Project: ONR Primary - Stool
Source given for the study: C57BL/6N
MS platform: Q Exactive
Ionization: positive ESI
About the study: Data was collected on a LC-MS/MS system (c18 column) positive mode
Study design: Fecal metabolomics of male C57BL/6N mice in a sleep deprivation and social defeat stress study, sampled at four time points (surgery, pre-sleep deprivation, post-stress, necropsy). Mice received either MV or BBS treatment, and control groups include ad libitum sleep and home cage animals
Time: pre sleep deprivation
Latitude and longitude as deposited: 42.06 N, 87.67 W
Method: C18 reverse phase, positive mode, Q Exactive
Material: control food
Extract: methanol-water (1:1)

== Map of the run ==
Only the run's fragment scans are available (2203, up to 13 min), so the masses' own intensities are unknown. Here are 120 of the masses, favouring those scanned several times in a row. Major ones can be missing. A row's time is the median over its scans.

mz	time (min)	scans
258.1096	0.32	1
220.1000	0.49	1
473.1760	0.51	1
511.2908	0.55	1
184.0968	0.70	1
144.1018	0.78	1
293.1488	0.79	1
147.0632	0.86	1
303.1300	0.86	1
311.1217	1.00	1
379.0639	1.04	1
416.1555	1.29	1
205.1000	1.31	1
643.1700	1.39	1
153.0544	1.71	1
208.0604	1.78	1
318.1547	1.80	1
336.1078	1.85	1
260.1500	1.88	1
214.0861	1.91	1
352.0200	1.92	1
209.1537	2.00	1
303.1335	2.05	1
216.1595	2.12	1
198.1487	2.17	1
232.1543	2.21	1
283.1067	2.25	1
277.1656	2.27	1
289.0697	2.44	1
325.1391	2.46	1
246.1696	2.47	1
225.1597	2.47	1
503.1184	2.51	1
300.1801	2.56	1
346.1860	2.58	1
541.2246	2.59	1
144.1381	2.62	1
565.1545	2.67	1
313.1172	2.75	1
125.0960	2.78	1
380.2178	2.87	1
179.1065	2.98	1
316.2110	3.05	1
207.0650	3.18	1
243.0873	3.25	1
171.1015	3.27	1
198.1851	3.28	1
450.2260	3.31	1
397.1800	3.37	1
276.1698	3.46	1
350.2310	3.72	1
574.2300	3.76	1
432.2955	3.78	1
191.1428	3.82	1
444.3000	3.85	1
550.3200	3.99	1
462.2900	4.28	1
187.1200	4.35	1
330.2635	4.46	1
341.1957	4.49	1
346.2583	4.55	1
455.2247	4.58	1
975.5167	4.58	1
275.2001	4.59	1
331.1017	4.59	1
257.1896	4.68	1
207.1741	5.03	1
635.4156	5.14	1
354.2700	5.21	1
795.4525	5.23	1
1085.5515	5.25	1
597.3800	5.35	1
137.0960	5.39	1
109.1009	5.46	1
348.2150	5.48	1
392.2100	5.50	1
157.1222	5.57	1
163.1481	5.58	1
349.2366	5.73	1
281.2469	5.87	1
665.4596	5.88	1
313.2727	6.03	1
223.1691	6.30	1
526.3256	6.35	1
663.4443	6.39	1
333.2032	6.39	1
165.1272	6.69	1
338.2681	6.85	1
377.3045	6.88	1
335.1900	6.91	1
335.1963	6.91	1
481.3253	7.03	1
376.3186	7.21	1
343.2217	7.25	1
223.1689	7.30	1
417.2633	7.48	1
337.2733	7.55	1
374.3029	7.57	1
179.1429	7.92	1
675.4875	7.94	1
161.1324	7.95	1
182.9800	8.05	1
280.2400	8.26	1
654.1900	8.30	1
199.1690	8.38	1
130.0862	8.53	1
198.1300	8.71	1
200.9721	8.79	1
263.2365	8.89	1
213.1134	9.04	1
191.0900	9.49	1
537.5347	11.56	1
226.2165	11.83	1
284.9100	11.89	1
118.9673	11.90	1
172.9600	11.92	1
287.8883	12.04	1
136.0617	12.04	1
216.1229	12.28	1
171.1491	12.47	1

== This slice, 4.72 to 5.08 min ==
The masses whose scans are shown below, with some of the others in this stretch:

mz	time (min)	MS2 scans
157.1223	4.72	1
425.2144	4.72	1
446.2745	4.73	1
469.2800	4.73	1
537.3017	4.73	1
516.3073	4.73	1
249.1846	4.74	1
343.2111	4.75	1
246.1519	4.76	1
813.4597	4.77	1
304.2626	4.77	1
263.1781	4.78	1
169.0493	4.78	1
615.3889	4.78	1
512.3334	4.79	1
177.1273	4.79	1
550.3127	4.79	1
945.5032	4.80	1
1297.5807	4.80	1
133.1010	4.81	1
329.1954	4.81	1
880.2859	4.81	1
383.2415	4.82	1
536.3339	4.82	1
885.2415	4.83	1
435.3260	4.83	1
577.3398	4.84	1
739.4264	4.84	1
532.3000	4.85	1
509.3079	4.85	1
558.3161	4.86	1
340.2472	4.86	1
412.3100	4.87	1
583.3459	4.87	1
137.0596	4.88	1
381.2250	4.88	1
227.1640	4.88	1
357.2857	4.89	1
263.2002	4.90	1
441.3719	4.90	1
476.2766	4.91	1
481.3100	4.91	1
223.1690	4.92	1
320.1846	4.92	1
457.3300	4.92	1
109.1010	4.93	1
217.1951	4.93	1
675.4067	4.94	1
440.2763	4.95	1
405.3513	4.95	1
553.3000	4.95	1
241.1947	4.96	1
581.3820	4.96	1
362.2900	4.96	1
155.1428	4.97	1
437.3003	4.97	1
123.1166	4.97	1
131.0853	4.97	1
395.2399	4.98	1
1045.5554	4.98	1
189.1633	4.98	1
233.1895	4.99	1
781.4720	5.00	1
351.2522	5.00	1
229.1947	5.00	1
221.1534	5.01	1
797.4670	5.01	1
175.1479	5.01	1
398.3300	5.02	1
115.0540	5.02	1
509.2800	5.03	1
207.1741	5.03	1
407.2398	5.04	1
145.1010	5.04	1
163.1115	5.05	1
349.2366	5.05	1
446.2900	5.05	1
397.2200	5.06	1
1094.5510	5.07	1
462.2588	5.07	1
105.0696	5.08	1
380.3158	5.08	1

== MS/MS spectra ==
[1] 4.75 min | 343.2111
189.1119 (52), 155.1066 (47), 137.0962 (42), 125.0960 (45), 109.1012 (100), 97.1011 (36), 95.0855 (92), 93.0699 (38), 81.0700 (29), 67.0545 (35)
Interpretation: Composition C18H31O6+; not identified further.
Peak formulas, by exact mass: 189.1119 = C9H17O4+; 155.1066 = C9H15O2+; 137.0962 = C9H13O+; 125.0960 = C8H13O+; 109.1012 = C8H13+; 97.1011 = C7H13+; 95.0855 = C7H11+; 93.0699 = C7H9+; 81.0700 = C6H9+; 67.0545 = C5H7+

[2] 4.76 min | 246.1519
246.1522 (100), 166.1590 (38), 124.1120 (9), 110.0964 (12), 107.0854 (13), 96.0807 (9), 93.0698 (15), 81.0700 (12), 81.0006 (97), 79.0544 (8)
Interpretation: C12H24NO2S+; most likely C12H23NO2S as [M+H]+. No structure assigned. Class: Sulfonyls.
Peak formulas, by exact mass: 246.1522 = precursor; 166.1590 = C11H20N+ loss of CH4O2S; 124.1120 = C8H14N+; 110.0964 = C7H12N+; 107.0854 = C8H11+; 96.0807 = C6H10N+; 93.0698 = C7H9+; 81.0700 = C6H9+; 81.0006 = CH5O2S+; 79.0544 = C6H7+
Ranked candidates for C12H23NO2S [M+H]+: CS(=O)(=O)CCCCCCCCCCC#N (in silico), p=19%; none of these, p=81%

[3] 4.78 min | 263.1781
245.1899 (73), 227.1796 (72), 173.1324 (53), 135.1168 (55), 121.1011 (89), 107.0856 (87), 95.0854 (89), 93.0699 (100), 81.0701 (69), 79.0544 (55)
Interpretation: Elutes with scan 2, and the two masses fit one molecule, C12H23NO2S, as [M+H]+ there and [M+NH4]+ here. So this ion is probably C12H27N2O2S+.
Peak formulas, by exact mass: 135.1168 = C10H15+; 121.1011 = C9H13+; 107.0856 = C8H11+; 95.0854 = C7H11+; 93.0699 = C7H9+; 81.0701 = C6H9+; 79.0544 = C6H7+

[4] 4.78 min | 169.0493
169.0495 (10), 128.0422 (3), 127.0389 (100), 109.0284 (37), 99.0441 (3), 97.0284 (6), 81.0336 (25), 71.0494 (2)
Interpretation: Composition C8H9O4+; not identified further.
Peak formulas, by exact mass: 169.0495 = precursor; 127.0389 = C6H7O3+ loss of C2H2O; 109.0284 = C6H5O2+ loss of C2H4O2; 97.0284 = C5H5O2+ loss of C3H4O2; 81.0336 = C5H5O+ loss of C3H4O3

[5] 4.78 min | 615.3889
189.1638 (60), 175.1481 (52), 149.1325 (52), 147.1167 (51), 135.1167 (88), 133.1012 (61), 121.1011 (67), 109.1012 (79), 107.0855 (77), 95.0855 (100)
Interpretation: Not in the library, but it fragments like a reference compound (CC(=O)OCC1(C)C(OC(C)=O)CCC2(C)CC3CCC4C(=CC(=O)C5C(C)(C)C(OC(C)=O)CCC45C)CC3(C)CC21) offset by +15.9949 = +O. (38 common, 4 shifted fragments) Likely C36H54O8, observed as [M+H]+. Probably an extra oxygen (hydroxylated or oxidized form); the site is not known.
Peak formulas, by exact mass: 189.1638 = C14H21+; 175.1481 = C13H19+; 149.1325 = C11H17+; 147.1167 = C11H15+; 135.1167 = C10H15+; 133.1012 = C10H13+; 121.1011 = C9H13+; 109.1012 = C8H13+; 107.0855 = C8H11+; 95.0855 = C7H11+

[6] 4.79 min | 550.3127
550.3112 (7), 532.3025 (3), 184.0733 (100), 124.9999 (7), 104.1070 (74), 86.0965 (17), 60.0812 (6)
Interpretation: Composition C26H49NO9P+; not identified further. Class: Glycerophospholipids.
Peak formulas, by exact mass: 550.3112 = precursor; 184.0733 = C5H15NO4P+; 124.9999 = C2H6O4P+; 104.1070 = C5H14NO+; 86.0965 = C5H12N+; 60.0812 = C3H10N+

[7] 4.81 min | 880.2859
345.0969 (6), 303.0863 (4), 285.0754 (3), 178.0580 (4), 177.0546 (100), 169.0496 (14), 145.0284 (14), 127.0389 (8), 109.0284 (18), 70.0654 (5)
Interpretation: Tentatively COc1cc(C=CC(=O)OCC2OC(COC(C)=O)(OC3OC(COC(C)=O)C(O)C(OC(C)=O)C3OC(C)=O)C(OC(=O)C=Cc3ccc(O)c(OC)c3)C2O)ccc1O or a related isomer (C40H46O21, [M+NH4]+). Class: Carboxylic acids and derivatives.
Peak formulas, by exact mass: 345.0969 = C18H17O7+; 303.0863 = C16H15O6+; 177.0546 = C10H9O3+; 169.0496 = C8H9O4+; 145.0284 = C9H5O2+; 127.0389 = C6H7O3+; 109.0284 = C6H5O2+

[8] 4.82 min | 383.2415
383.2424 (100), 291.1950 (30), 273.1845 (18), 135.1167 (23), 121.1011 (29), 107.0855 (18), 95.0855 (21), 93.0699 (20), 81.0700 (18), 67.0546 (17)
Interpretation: Level 4: C21H35O6+.
Peak formulas, by exact mass: 383.2424 = precursor; 291.1950 = C18H27O3+ loss of C3H8O3; 273.1845 = C18H25O2+; 135.1167 = C10H15+; 121.1011 = C9H13+; 107.0855 = C8H11+; 95.0855 = C7H11+; 93.0699 = C7H9+; 81.0700 = C6H9+; 67.0546 = C5H7+

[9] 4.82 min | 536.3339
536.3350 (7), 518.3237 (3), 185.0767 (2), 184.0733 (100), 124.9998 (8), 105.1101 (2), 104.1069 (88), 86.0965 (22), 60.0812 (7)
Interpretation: Tentatively the lipid LPC 18:2;O (C26H50NO8P, [M+H]+).
Peak formulas, by exact mass: 536.3350 = precursor; 184.0733 = C5H15NO4P+; 124.9998 = C2H6O4P+; 104.1069 = C5H14NO+; 86.0965 = C5H12N+; 60.0812 = C3H10N+

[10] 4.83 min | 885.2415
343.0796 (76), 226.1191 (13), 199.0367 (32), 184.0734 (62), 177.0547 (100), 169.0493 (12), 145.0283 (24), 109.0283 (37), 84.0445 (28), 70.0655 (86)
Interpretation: Elutes with scan 7, and the two masses fit one molecule, C40H46O21, as [M+NH4]+ there and [M+Na]+ here. From this scan alone: Fragments with one fitting formula: 109.0283 C6H5O2+, 84.0445 C4H6NO+, 70.0655 C4H8N+. Commonly read as 84.0445 (glutamate or glutamine fragment), 70.0655 (proline immonium), though other structures fit.

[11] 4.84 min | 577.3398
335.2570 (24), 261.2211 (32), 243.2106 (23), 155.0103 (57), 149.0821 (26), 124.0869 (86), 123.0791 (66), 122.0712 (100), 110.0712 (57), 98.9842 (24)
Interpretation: Fragments with one fitting formula: 149.0821 C7H9N4+, 124.0869 C6H10N3+, 122.0712 C6H8N3+, 110.0712 C5H8N3+. Commonly read as 110.0712 (histidine immonium), though other structures fit.

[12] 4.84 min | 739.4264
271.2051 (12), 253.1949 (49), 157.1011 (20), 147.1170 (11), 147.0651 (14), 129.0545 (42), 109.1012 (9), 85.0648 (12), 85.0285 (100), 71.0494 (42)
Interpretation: Tentatively CC1OC(OC2C(OC3CCC4(C)C(=CCC5C4CCC4(C)C5CC5OC6(CCC(CO)CO6)C(C)C54)C3)OC(CO)C(O)C2O)C(O)C(O)C1O or a related isomer (C39H62O13, [M+H]+). Class: Steroids and steroid derivatives.
Peak formulas, by exact mass: 271.2051 = C19H27O+; 253.1949 = C19H25+; 157.1011 = C12H13+; 147.1170 = C11H15+; 147.0651 = C6H11O4+; 129.0545 = C6H9O3+; 109.1012 = C8H13+; 85.0648 = C5H9O+; 85.0285 = C4H5O2+; 71.0494 = C4H7O+

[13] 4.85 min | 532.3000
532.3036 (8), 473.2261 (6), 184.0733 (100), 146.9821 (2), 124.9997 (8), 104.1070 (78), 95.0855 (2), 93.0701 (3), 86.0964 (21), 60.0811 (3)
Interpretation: Tentatively the lipid PC 18:3 (C26H46NO8P, [M+H]+).
Peak formulas, by exact mass: 532.3036 = precursor; 184.0733 = C5H15NO4P+; 124.9997 = C2H6O4P+; 104.1070 = C5H14NO+; 86.0964 = C5H12N+

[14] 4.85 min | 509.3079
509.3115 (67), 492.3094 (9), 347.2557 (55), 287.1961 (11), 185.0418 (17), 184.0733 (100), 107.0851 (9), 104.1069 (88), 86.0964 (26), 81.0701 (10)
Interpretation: Precursor loses C6H10O5 to 347.2557. Fragments with one fitting formula: 107.0851 C8H11+, 104.1069 C5H14NO+, 86.0964 C5H12N+, 81.0701 C6H9+. Commonly read as 104.1069 (choline), though other structures fit.

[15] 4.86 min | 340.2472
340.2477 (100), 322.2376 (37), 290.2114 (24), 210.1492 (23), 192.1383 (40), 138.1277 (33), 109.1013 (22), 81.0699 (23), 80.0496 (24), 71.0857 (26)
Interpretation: Composition C19H34NO4+; not identified further.
Peak formulas, by exact mass: 340.2477 = precursor; 322.2376 = C19H32NO3+ loss of H2O; 290.2114 = C18H28NO2+; 210.1492 = C12H20NO2+; 192.1383 = C12H18NO+; 138.1277 = C9H16N+; 109.1013 = C8H13+; 81.0699 = C6H9+; 80.0496 = C5H6N+; 71.0857 = C5H11+

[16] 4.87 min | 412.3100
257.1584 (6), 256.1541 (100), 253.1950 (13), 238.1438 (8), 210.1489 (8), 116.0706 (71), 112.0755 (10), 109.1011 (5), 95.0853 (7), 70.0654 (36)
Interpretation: Fragments with one fitting formula: 116.0706 C5H10NO2+, 112.0755 C6H10NO+, 95.0853 C7H11+, 70.0654 C4H8N+. Commonly read as 70.0654 (proline immonium), though other structures fit.

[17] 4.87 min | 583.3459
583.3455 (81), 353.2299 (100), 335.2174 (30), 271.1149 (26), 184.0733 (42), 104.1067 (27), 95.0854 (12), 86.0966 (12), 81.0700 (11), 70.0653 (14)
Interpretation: Fragments with one fitting formula: 104.1067 C5H14NO+, 95.0854 C7H11+, 86.0966 C5H12N+, 81.0700 C6H9+, 70.0653 C4H8N+. Commonly read as 104.1067 (choline), though other structures fit.

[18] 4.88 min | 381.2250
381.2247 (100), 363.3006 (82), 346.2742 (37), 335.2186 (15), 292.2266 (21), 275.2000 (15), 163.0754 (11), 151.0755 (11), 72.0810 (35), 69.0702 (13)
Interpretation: Ion formula probably C19H34NaO6+. This ion alone may not settle the call.

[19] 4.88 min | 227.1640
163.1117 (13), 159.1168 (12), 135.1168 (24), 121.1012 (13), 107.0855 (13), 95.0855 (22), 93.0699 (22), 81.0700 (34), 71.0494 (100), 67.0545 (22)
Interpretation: Composition C13H23O3+; not identified further.
Peak formulas, by exact mass: 163.1117 = C11H15O+; 159.1168 = C12H15+; 135.1168 = C10H15+ loss of C3H8O3; 121.1012 = C9H13+; 107.0855 = C8H11+; 95.0855 = C7H11+; 93.0699 = C7H9+; 81.0700 = C6H9+; 71.0494 = C4H7O+; 67.0545 = C5H7+

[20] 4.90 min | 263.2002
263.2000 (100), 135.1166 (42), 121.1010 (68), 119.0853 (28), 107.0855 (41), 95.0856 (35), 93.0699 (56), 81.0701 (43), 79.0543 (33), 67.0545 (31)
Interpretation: Tentatively the lipid FA 17:3;O (C17H28O3, [M+H-H2O]+).
Peak formulas, by exact mass: 263.2000 = precursor; 135.1166 = C10H15+; 121.1010 = C9H13+; 119.0853 = C9H11+; 107.0855 = C8H11+; 95.0856 = C7H11+; 93.0699 = C7H9+; 81.0701 = C6H9+; 79.0543 = C6H7+; 67.0545 = C5H7+

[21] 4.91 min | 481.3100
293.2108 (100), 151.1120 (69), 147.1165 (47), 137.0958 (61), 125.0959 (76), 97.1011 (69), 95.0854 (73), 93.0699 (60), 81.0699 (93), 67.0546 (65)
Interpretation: Fragments with one fitting formula: 151.1120 C10H15O+, 147.1165 C11H15+, 137.0958 C9H13O+, 125.0959 C8H13O+, 97.1011 C7H13+, 95.0854 C7H11+, 93.0699 C7H9+, 81.0699 C6H9+, 67.0546 C5H7+.

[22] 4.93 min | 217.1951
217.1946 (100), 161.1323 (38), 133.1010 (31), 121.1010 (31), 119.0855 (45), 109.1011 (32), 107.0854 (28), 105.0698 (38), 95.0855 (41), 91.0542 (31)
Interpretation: Possibly a dimer of the ion at 109.1011. Precursor loses C4H8 to 161.1323. Fragments with one fitting formula: 161.1323 C12H17+, 133.1010 C10H13+, 121.1010 C9H13+, 119.0855 C9H11+, 109.1011 C8H13+, 107.0854 C8H11+, 105.0698 C8H9+, 95.0855 C7H11+, 91.0542 C7H7+. Commonly read as 91.0542 (benzyl or tropylium), though other structures fit.

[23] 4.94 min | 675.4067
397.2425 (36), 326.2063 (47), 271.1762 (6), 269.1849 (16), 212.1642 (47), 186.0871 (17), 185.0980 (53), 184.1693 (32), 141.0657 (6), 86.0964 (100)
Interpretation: Fragments with one fitting formula: 141.0657 C6H9N2O2+, 86.0964 C5H12N+.

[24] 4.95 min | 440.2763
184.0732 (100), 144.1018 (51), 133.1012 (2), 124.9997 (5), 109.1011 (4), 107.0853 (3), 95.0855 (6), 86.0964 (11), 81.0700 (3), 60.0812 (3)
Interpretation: Tentatively the lipid LPC 12:0 or its isomer PC O-12:0 (C20H42NO7P, [M+H]+).
Peak formulas, by exact mass: 184.0732 = C5H15NO4P+; 144.1018 = C7H14NO2+; 124.9997 = C2H6O4P+; 95.0855 = C7H11+; 86.0964 = C5H12N+

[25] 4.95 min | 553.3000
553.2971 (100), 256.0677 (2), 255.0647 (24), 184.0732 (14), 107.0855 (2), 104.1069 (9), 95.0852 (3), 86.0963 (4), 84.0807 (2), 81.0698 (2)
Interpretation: Fragments with one fitting formula: 107.0855 C8H11+, 104.1069 C5H14NO+, 95.0852 C7H11+, 86.0963 C5H12N+, 84.0807 C5H10N+, 81.0698 C6H9+. Commonly read as 104.1069 (choline), though other structures fit.

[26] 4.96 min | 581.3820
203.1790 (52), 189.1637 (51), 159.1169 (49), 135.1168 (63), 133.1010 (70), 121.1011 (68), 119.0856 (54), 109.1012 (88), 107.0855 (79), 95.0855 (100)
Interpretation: Fragments with one fitting formula: 159.1169 C12H15+, 135.1168 C10H15+, 133.1010 C10H13+, 121.1011 C9H13+, 119.0856 C9H11+, 109.1012 C8H13+, 107.0855 C8H11+, 95.0855 C7H11+.

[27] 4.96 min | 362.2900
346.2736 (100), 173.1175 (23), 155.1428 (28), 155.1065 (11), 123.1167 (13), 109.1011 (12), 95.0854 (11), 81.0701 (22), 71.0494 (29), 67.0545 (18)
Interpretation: Composition C19H40NO5+; not identified further. Class: Fatty Acyls.
Peak formulas, by exact mass: 173.1175 = C9H17O3+; 155.1428 = C10H19O+; 155.1065 = C9H15O2+; 123.1167 = C9H15+; 109.1011 = C8H13+; 95.0854 = C7H11+; 81.0701 = C6H9+; 71.0494 = C4H7O+; 67.0545 = C5H7+

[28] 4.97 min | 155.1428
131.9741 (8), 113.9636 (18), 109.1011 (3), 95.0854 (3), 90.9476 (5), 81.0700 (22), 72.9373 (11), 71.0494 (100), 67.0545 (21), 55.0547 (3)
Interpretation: C10H19O+; most likely C10H18O as [M+H]+. No structure assigned.
Peak formulas, by exact mass: 81.0700 = C6H9+ loss of C4H10O; 71.0494 = C4H7O+ loss of C6H12; 67.0545 = C5H7+ loss of C5H12O
Ranked candidates for C10H18O [M+H]+: Linalool, C=CC(C)(O)CCC=C(C)C, p=32%; none of these, p=68%

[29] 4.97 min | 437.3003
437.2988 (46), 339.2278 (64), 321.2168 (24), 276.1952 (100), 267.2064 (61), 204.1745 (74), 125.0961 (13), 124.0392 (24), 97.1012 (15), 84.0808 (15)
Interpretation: Ion formula probably C24H41N2O5+.
Peak formulas, by exact mass: 437.2988 = precursor; 339.2278 = C18H31N2O4+ loss of C6H10O; 321.2168 = C18H29N2O3+; 276.1952 = C17H26NO2+; 267.2064 = C15H27N2O2+; 204.1745 = C14H22N+; 125.0961 = C8H13O+; 124.0392 = C6H6NO2+; 97.1012 = C7H13+; 84.0808 = C5H10N+

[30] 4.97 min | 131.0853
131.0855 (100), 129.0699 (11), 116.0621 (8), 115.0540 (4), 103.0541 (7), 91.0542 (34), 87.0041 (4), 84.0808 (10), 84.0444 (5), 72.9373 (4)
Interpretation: Precursor loses C2H4 to 103.0541. Fragments with one fitting formula: 129.0699 C10H9+, 115.0540 C9H7+, 103.0541 C8H7+, 91.0542 C7H7+. Commonly read as 91.0542 (benzyl or tropylium), though other structures fit.

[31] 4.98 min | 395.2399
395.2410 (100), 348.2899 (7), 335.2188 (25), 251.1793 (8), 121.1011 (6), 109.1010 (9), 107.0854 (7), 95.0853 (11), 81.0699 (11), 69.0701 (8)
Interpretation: C20H36NaO6+; most likely C20H36O6 as [M+Na]+. No structure assigned.
Peak formulas, by exact mass: 395.2410 = precursor; 335.2188 = C18H32NaO4+ loss of C2H4O2; 251.1793 = C19H23+; 121.1011 = C9H13+; 109.1010 = C8H13+; 107.0854 = C8H11+; 95.0853 = C7H11+; 81.0699 = C6H9+; 69.0701 = C5H9+

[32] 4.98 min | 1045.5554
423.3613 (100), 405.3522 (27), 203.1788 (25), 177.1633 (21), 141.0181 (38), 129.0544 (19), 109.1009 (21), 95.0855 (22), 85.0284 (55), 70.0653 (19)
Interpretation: Fragments with one fitting formula: 141.0181 C6H5O4+, 129.0544 C6H9O3+, 109.1009 C8H13+, 95.0855 C7H11+, 85.0284 C4H5O2+, 70.0653 C4H8N+. Commonly read as 70.0653 (proline immonium), though other structures fit.

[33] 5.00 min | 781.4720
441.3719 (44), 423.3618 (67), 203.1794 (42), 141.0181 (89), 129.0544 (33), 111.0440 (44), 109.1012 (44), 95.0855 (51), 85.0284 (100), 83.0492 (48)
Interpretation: C42H69O13+; most likely C42H68O13 as [M+H]+. No structure assigned.
Peak formulas, by exact mass: 441.3719 = C30H49O2+; 423.3618 = C30H47O+; 203.1794 = C15H23+; 141.0181 = C6H5O4+; 129.0544 = C6H9O3+; 111.0440 = C6H7O2+; 109.1012 = C8H13+; 95.0855 = C7H11+; 85.0284 = C4H5O2+; 83.0492 = C5H7O+

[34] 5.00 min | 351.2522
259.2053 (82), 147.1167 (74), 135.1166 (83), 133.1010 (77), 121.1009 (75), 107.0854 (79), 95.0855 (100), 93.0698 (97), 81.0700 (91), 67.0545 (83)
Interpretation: Composition C21H35O4+; not identified further.
Peak formulas, by exact mass: 259.2053 = C18H27O+ loss of C3H8O3; 147.1167 = C11H15+; 135.1166 = C10H15+; 133.1010 = C10H13+; 121.1009 = C9H13+; 107.0854 = C8H11+; 95.0855 = C7H11+; 93.0698 = C7H9+; 81.0700 = C6H9+; 67.0545 = C5H7+

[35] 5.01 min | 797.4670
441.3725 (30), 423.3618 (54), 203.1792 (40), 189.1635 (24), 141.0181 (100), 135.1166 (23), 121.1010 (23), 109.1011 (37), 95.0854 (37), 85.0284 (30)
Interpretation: Tentatively Soyasaponin III, CC1(C)CC(O)C2(C)CCC3(C)C(=CCC4C5(C)CCC(OC6OC(C(=O)O)C(O)C(O)C6OC6OC(CO)C(O)C(O)C6O)C(C)(CO)C5CCC43C)C2C1 or a related isomer (C42H68O14, [M+H]+).
Peak formulas, by exact mass: 441.3725 = C30H49O2+; 423.3618 = C30H47O+; 203.1792 = C15H23+; 189.1635 = C14H21+; 141.0181 = C6H5O4+; 135.1166 = C10H15+; 121.1010 = C9H13+; 109.1011 = C8H13+; 95.0854 = C7H11+; 85.0284 = C4H5O2+
Ranked candidates for C42H68O14 [M+H]+: Soyasaponin III, CC1(C)CC(O)C2(C)CCC3(C)C(=CCC4C5(C)CCC(OC6OC(C(=O)O)C(O)C(O)C6OC6OC(CO)C(O)C(O)C6O)C(C)(CO)C5CCC43C)C2C1, p=29%; none of these, p=71%

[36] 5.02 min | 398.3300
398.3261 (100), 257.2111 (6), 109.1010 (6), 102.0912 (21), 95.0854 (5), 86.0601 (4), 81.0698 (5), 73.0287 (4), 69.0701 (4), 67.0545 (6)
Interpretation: Fragments with one fitting formula: 109.1010 C8H13+, 102.0912 C5H12NO+, 95.0854 C7H11+, 86.0601 C4H8NO+, 81.0698 C6H9+, 73.0287 C3H5O2+, 69.0701 C5H9+, 67.0545 C5H7+.

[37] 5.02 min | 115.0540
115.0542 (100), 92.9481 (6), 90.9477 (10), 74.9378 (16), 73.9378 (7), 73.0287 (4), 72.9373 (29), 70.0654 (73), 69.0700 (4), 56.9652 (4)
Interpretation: No annotation.

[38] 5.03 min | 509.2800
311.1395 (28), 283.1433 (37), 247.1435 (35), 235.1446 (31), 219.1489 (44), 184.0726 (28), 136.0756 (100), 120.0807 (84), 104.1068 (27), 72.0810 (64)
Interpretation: Fragments with one fitting formula: 136.0756 C8H10NO+, 120.0807 C8H10N+, 104.1068 C5H14NO+, 72.0810 C4H10N+. Commonly read as 136.0756 (tyrosine immonium), 120.0807 (phenylalanine immonium), 104.1068 (choline), though other structures fit.

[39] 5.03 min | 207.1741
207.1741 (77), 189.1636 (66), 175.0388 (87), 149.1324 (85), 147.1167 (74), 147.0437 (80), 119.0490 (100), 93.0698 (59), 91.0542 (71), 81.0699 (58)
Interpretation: Composition C14H23O+; not identified further.
Peak formulas, by exact mass: 207.1741 = precursor; 189.1636 = C14H21+ loss of H2O; 149.1324 = C11H17+ loss of C3H6O; 147.1167 = C11H15+ loss of C3H8O; 93.0698 = C7H9+; 91.0542 = C7H7+; 81.0699 = C6H9+

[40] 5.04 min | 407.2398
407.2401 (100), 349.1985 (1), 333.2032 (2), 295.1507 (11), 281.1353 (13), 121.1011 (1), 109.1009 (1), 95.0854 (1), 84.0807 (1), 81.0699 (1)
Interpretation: Ion formula probably C21H36NaO6+.
Peak formulas, by exact mass: 407.2401 = precursor; 349.1985 = C18H30NaO5+ loss of C3H6O; 333.2032 = C18H30NaO4+ loss of C3H6O2; 295.1507 = C14H24NaO5+; 281.1353 = C13H22NaO5+; 121.1011 = C9H13+; 109.1009 = C8H13+; 95.0854 = C7H11+; 81.0699 = C6H9+

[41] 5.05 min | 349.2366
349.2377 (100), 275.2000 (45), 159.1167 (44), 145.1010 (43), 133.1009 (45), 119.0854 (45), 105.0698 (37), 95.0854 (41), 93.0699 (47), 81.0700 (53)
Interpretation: Composition C21H33O4+; not identified further.
Peak formulas, by exact mass: 349.2377 = precursor; 275.2000 = C18H27O2+ loss of C3H6O2; 159.1167 = C12H15+; 145.1010 = C11H13+; 133.1009 = C10H13+; 119.0854 = C9H11+; 105.0698 = C8H9+; 95.0854 = C7H11+; 93.0699 = C7H9+; 81.0700 = C6H9+
Ranked candidates for C21H34O5 [M+H-H2O]+: CCC=CCC1C(=O)C=CC1CCCCCCCC(=O)OCC(O)CO, p=38%; none of these, p=62%

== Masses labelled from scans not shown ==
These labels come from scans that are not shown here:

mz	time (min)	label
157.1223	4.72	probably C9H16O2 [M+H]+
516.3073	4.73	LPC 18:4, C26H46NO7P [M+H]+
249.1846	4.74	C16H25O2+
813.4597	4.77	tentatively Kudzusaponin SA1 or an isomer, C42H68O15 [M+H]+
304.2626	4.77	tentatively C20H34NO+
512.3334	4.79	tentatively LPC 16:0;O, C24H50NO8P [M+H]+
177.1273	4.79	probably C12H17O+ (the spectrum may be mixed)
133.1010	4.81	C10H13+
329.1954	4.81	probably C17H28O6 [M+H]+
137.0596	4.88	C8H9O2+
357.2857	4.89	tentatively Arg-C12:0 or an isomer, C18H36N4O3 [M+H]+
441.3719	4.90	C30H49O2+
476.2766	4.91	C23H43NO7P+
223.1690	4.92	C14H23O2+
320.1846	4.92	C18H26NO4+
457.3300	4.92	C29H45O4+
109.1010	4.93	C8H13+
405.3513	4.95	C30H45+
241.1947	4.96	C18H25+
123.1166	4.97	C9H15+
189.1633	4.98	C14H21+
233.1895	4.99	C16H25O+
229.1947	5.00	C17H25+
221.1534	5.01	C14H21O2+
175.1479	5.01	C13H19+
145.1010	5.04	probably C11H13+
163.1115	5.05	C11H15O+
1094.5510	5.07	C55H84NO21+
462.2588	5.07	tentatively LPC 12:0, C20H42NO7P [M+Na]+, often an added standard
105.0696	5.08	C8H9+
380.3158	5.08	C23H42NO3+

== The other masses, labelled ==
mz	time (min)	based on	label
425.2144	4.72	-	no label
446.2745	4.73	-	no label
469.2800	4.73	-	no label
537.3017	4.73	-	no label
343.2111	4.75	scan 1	C18H31O6+
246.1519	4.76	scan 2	probably C12H23NO2S [M+H]+
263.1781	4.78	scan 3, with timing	probably [M+NH4]+ of the molecule that gives 246.1519 (C12H23NO2S)
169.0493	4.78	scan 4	C8H9O4+
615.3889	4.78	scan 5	probably C36H54O8 [M+H]+
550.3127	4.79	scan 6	C26H49NO9P+
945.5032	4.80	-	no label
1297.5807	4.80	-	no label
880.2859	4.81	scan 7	tentatively COc1cc(C=CC(=O)OCC2OC(COC(C)=O)(OC3OC(COC(C)=O)C(O)C(OC(C)=O)C3OC(C)=O)C(OC(=O)C=Cc3ccc(O)c(OC)c3)C2O)ccc1O or an isomer, C40H46O21 [M+NH4]+
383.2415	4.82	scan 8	C21H35O6+
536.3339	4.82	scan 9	tentatively LPC 18:2;O, C26H50NO8P [M+H]+
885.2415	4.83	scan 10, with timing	probably [M+Na]+ of the molecule that gives 880.2859 (C40H46O21)
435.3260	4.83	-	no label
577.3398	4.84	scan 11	no label
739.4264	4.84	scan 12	tentatively CC1OC(OC2C(OC3CCC4(C)C(=CCC5C4CCC4(C)C5CC5OC6(CCC(CO)CO6)C(C)C54)C3)OC(CO)C(O)C2O)C(O)C(O)C1O or an isomer, C39H62O13 [M+H]+
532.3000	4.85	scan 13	tentatively PC 18:3, C26H46NO8P [M+H]+
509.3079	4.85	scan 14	no label
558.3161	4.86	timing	probably [M+Na]+ of the molecule that gives 536.3339 (tentatively LPC 18:2;O)
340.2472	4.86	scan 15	C19H34NO4+
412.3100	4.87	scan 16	no label
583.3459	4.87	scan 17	no label
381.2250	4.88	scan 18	tentatively C19H34NaO6+
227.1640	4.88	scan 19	C13H23O3+
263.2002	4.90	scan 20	tentatively FA 17:3;O, C17H28O3 [M+H-H2O]+
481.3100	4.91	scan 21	no label
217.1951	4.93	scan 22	no label
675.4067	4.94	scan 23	no label
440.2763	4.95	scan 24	tentatively LPC 12:0 or its isomer PC O-12:0, C20H42NO7P [M+H]+
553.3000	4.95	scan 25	no label
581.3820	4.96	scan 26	no label
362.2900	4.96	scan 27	C19H40NO5+
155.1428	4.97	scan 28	probably C10H18O [M+H]+
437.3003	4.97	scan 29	tentatively C24H41N2O5+
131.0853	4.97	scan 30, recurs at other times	no label (perhaps background, or a peak's tail)
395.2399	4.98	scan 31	probably C20H36O6 [M+Na]+
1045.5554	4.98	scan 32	no label
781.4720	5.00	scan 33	probably C42H68O13 [M+H]+
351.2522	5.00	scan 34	C21H35O4+
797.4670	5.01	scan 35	tentatively Soyasaponin III or an isomer, C42H68O14 [M+H]+
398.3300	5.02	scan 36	no label
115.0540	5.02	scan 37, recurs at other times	no label (perhaps background, or a peak's tail)
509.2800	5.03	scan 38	no label
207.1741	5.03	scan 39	C14H23O+
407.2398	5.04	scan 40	tentatively C21H36NaO6+
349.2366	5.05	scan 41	C21H33O4+
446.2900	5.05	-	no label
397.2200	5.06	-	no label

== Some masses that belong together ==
- At 4.76 min, 2 masses probably come from one molecule, C12H23NO2S: 246.1519 [M+H]+ and 263.1781 [M+NH4]+.
- At 4.81 min, 2 masses probably come from one molecule, tentatively COc1cc(C=CC(=O)OCC2OC(COC(C)=O)(OC3OC(COC(C)=O)C(O)C(OC(C)=O)C3OC(C)=O)C(OC(=O)C=Cc3ccc(O)c(OC)c3)C2O)ccc1O or an isomer (C40H46O21): 880.2859 [M+NH4]+ and 885.2415 [M+Na]+.
- At 4.82 min, 2 masses probably come from one molecule, tentatively LPC 18:2;O (C26H50NO8P): 536.3339 [M+H]+ and 558.3161 [M+Na]+.